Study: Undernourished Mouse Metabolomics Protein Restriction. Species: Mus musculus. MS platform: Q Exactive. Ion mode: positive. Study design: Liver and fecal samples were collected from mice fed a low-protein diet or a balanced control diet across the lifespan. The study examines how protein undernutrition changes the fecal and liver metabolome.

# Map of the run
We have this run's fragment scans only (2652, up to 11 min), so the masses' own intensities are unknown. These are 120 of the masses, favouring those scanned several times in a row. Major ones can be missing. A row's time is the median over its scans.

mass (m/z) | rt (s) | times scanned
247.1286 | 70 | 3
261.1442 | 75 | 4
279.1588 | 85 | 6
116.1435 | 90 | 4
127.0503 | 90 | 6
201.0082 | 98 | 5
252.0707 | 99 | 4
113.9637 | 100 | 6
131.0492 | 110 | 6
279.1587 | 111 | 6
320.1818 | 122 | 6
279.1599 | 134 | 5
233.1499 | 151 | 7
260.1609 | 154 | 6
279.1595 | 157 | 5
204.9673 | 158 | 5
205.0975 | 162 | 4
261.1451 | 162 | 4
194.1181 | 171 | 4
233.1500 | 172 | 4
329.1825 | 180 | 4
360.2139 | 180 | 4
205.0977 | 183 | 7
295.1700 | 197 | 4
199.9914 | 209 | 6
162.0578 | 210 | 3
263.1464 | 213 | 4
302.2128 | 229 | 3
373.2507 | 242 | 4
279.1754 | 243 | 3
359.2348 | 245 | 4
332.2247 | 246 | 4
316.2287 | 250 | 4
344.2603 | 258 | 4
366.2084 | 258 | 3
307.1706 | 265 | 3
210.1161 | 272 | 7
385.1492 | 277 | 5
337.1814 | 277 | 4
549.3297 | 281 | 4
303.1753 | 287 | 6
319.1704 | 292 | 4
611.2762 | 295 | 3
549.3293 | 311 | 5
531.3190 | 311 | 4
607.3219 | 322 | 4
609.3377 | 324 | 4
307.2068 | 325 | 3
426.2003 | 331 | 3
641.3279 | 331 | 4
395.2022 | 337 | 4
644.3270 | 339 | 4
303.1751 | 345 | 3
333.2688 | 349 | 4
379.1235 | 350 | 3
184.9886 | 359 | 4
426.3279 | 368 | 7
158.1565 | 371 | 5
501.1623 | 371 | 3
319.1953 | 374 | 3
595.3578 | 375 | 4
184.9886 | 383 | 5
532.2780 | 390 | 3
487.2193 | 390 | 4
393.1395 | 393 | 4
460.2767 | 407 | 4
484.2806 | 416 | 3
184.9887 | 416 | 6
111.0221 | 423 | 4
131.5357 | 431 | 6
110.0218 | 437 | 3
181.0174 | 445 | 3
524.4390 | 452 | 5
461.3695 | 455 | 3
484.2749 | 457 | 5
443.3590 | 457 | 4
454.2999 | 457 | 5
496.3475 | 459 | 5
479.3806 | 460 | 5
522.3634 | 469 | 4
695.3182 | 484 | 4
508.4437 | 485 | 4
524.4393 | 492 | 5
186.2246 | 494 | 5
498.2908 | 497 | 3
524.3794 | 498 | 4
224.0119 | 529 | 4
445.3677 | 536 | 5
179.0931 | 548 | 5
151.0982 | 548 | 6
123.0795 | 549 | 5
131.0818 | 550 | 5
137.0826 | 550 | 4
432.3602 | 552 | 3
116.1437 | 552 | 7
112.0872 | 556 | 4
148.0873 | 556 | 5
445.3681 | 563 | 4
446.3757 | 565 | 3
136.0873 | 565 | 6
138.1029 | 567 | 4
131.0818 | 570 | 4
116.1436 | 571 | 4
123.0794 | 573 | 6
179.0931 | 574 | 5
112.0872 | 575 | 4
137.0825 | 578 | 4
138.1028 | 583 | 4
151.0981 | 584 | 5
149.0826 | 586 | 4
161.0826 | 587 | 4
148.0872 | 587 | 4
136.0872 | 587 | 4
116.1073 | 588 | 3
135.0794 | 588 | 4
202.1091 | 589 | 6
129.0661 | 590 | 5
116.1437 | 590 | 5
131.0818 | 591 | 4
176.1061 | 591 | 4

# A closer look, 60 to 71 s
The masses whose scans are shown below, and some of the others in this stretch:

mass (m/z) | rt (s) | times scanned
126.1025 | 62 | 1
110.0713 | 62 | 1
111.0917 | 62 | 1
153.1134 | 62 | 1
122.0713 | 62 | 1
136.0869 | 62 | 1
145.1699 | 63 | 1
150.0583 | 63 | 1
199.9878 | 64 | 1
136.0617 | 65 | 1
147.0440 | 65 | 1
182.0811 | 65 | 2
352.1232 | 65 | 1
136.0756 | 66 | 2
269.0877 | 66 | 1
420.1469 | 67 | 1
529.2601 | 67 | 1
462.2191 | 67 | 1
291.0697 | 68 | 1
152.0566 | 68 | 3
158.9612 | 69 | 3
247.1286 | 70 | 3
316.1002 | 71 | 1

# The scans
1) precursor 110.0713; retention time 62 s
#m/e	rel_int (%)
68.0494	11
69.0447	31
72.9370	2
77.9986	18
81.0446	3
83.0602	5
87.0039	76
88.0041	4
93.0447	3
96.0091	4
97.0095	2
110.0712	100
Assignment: Best ion formula, uncertain: C5H8N3+.

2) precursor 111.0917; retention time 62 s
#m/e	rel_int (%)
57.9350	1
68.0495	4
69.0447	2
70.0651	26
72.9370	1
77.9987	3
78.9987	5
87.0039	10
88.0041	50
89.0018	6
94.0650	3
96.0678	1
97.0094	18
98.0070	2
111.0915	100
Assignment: The ion is C6H11N2+.

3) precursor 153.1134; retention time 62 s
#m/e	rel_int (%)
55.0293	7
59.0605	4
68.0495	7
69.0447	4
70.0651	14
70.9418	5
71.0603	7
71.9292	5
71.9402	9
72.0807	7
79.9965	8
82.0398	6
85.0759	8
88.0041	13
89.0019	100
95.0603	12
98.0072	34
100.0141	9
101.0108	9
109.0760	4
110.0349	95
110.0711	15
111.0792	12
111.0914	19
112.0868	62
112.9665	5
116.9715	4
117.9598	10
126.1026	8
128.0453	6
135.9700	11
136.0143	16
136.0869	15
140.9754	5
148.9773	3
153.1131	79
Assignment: Best ion formula, uncertain: C7H13N4+.

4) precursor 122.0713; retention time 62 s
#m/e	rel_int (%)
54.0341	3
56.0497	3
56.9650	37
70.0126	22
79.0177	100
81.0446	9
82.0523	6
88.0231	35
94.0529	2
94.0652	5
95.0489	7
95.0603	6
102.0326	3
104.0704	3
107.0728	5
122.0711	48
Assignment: Likely formula C6H7N3 ([M+H]+, ion C6H8N3+). This scan alone may not settle the call.
Peak formulas, by exact mass:
  m/z 122.0711 C6H8N3+ precursor
  m/z 95.0603 C5H7N2+ (loss of HCN)
  m/z 81.0446 C4H5N2+ (loss of C2H3N)
  m/z 79.0177 C3HN3+•

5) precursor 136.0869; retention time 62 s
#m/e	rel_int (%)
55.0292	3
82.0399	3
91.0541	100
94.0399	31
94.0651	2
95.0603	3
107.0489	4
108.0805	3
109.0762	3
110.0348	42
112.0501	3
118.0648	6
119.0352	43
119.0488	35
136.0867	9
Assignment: The ion is C7H10N3+. This scan alone may not settle the call.

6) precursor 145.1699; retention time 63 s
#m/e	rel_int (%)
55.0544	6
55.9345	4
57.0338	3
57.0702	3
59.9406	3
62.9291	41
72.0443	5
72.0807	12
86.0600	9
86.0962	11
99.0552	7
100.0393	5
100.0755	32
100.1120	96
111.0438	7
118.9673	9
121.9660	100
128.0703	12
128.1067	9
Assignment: Best ion formula, uncertain: C8H21N2+. Much of the strong signal is not assigned to this ion.

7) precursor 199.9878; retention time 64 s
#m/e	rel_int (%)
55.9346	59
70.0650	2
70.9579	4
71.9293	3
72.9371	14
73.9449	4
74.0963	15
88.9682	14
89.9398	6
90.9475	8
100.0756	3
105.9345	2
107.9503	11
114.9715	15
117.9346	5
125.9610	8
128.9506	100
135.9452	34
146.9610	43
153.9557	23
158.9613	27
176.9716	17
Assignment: Reads as inorganic or metal-containing ion.

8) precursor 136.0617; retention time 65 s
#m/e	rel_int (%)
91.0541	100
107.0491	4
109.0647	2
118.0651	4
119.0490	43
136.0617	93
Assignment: The ion is C5H6N5+.

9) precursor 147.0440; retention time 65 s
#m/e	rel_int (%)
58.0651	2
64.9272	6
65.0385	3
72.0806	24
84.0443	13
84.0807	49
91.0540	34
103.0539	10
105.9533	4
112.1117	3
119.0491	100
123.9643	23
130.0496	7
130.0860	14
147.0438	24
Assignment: Losses from the precursor: CO to 119.0491. Fragments with one fitting formula: 103.0539 C8H7+, 91.0540 C7H7+, 84.0807 C5H10N+, 84.0443 C4H6NO+, 72.0806 C4H10N+. Often a marker: 91.0540 (benzyl or tropylium), 84.0807 (lysine or pipecolate immonium); isomers are possible.

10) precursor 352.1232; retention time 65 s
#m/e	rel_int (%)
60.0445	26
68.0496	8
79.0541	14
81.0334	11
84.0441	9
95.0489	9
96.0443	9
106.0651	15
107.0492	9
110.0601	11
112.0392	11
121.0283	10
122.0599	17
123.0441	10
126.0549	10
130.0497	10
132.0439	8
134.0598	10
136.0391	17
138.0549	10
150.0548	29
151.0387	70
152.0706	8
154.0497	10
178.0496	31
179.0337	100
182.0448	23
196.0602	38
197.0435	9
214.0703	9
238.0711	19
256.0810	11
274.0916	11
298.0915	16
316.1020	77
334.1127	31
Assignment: [M+H]+ of C13H21NO10; a weak lead is N-Acetyl-9-O-acetylneuraminic acid, CC(=O)NC1C(O)CC(O)(C(=O)O)OC1C(O)C(O)COC(C)=O or something close to it. Likely class: Organooxygen compounds.
Peak formulas, by exact mass:
  m/z 334.1127 C13H20NO9+ (loss of H2O)
  m/z 316.1020 C13H18NO8+ (loss of 2 H2O)
  m/z 298.0915 C13H16NO7+ (loss of 3 H2O)
  m/z 274.0916 C11H16NO7+ (loss of C2H6O3)
  m/z 256.0810 C11H14NO6+
  m/z 238.0711 C11H12NO5+
  m/z 214.0703 C9H12NO5+
  m/z 182.0448 C8H8NO4+
  m/z 179.0337 C9H7O4+
  m/z 178.0496 C9H8NO3+
  m/z 154.0497 C7H8NO3+
  m/z 152.0706 C8H10NO2+
  m/z 151.0387 C8H7O3+
  m/z 150.0548 C8H8NO2+
  m/z 138.0549 C7H8NO2+
  m/z 136.0391 C7H6NO2+
  m/z 134.0598 C8H8NO+
  m/z 132.0439 C8H6NO+
  m/z 130.0497 C5H8NO3+
  m/z 126.0549 C6H8NO2+
  m/z 123.0441 C7H7O2+
  m/z 122.0599 C7H8NO+
  m/z 121.0283 C7H5O2+
  m/z 112.0392 C5H6NO2+
  m/z 110.0601 C6H8NO+
  m/z 107.0492 C7H7O+
  m/z 106.0651 C7H8N+
  m/z 96.0443 C5H6NO+
  m/z 95.0489 C6H7O+
  m/z 84.0441 C4H6NO+
  m/z 81.0334 C5H5O+
  m/z 79.0541 C6H7+
  m/z 68.0496 C4H6N+
  m/z 60.0445 C2H6NO+
Structure candidates for C13H21NO10 [M+H]+, most likely first:
  N-Acetyl-9-O-acetylneuraminic acid, CC(=O)NC1C(O)CC(O)(C(=O)O)OC1C(O)C(O)COC(C)=O (0.38)
  7-O-Acetyl-N-acetylneuraminic acid, CC(=O)NC1C(O)CC(O)(C(=O)O)OC1C(OC(C)=O)C(O)CO (0.07)
  CC(=O)OCC(O)C(O)C1OC(O)(C(=O)O)CC(O)(C(C)=O)C1N (0.04)
  CC(=O)NC1C(OC(C)=O)CC(O)(C(=O)O)OC1C(O)C(O)CO (0.04)
  not listed (0.47)

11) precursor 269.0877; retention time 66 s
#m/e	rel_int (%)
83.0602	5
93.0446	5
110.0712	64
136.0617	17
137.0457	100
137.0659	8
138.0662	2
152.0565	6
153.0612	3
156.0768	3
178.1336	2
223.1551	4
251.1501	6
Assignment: Likely Inosine, O=c1nc[nH]c2c1ncn2C1OC(CO)C(O)C1O (C10H12N4O5, [M+H]+). Likely class: Purine nucleosides.
Peak formulas, by exact mass:
  m/z 152.0565 C4H10NO5+
  m/z 137.0457 C5H5N4O+ from *n1cnc2c(=O)nc[nH]c21
  m/z 136.0617 C4H10NO4+
  m/z 110.0712 C5H8N3+
  m/z 93.0446 C5H5N2+
  m/z 83.0602 C4H7N2+
Structure candidates for C10H12N4O5 [M+H]+, most likely first:
  Inosine, O=c1nc[nH]c2c1ncn2C1OC(CO)C(O)C1O (0.85)
  Allopurinol riboside, OCC1OC(n2ncc3c(O)ncnc32)C(O)C1O (0.07)
  not listed (0.08)

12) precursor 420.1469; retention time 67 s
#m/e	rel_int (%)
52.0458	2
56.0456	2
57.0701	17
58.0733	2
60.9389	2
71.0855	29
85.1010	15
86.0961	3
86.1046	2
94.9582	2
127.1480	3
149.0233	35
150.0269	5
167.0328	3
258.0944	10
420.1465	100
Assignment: Likely formula C15H27NO11 ([M+Na]+, ion C15H27NNaO11+). Likely class: Organooxygen compounds. This ion alone may not settle the call.
Peak formulas, by exact mass:
  m/z 420.1465 C15H27NNaO11+ precursor
  m/z 258.0944 C9H17NNaO6+
  m/z 149.0233 C8H5O3+
  m/z 127.1480 C9H19+
  m/z 86.0961 C5H12N+
  m/z 85.1010 C6H13+
  m/z 71.0855 C5H11+
  m/z 57.0701 C4H9+

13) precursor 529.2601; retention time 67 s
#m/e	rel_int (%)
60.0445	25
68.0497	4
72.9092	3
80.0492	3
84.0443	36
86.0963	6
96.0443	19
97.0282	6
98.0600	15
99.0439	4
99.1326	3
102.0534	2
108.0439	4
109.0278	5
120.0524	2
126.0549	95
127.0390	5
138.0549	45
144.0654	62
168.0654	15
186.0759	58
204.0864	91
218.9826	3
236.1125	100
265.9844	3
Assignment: Fragments with one fitting formula: 144.0654 C6H10NO3+, 86.0963 C5H12N+, 84.0443 C4H6NO+, 60.0445 C2H6NO+. Often a marker: 84.0443 (glutamate or glutamine fragment); isomers are possible.

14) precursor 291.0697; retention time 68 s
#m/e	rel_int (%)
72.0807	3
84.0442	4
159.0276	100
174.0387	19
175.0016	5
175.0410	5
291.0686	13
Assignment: Comes out with scan 11, and the two masses fit one molecule, C10H12N4O5, as [M+H]+ there and [M+Na]+ here. Tentatively Inosine, O=c1nc[nH]c2c1ncn2C1OC(CO)C(O)C1O (C10H12N4O5, [M+Na]+). This ion alone may not settle the call.
Peak formulas, by exact mass:
  m/z 291.0686 C10H12N4NaO5+ precursor
  m/z 159.0276 C5H4N4NaO+

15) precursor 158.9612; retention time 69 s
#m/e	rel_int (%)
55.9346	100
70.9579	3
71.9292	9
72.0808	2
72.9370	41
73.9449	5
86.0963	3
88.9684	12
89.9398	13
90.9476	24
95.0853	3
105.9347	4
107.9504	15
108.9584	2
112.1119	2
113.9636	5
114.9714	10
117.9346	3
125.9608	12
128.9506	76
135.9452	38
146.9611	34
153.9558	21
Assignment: Reads as inorganic or metal-containing ion.

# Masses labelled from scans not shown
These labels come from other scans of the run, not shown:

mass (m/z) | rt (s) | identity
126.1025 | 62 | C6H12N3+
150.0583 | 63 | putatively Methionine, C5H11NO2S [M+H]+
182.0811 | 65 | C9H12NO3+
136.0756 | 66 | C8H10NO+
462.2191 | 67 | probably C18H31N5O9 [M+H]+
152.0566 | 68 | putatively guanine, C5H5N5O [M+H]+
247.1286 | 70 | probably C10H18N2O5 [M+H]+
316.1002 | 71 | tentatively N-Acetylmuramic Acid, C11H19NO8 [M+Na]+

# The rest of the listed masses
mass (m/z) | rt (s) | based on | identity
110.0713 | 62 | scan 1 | tentatively C5H8N3+
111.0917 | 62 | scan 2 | probably C6H11N2+
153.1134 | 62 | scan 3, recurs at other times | tentatively C7H13N4+ (perhaps background, or a peak's tail)
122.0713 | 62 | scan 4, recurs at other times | probably C6H7N3 [M+H]+ (perhaps background, or a peak's tail)
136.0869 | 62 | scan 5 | probably C7H10N3+
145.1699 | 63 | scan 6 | tentatively C8H21N2+ (the spectrum may be mixed)
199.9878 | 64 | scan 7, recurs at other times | probably an inorganic or metal-containing ion (perhaps background, or a peak's tail)
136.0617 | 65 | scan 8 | probably C5H6N5+
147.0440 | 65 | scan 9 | unlabelled
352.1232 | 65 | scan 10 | tentatively N-Acetyl-9-O-acetylneuraminic acid or an isomer, C13H21NO10 [M+H]+
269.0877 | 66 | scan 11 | likely Inosine, C10H12N4O5 [M+H]+
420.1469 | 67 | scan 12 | probably C15H27NO11 [M+Na]+
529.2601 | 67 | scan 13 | unlabelled
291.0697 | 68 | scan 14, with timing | probably [M+Na]+ of the molecule that gives 269.0877 (likely Inosine)
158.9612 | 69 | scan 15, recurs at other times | probably an inorganic or metal-containing ion (perhaps background, or a peak's tail)

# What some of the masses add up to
- At 66 s, 2 masses probably come from one molecule, likely Inosine (C10H12N4O5): 269.0877 [M+H]+ and 291.0697 [M+Na]+.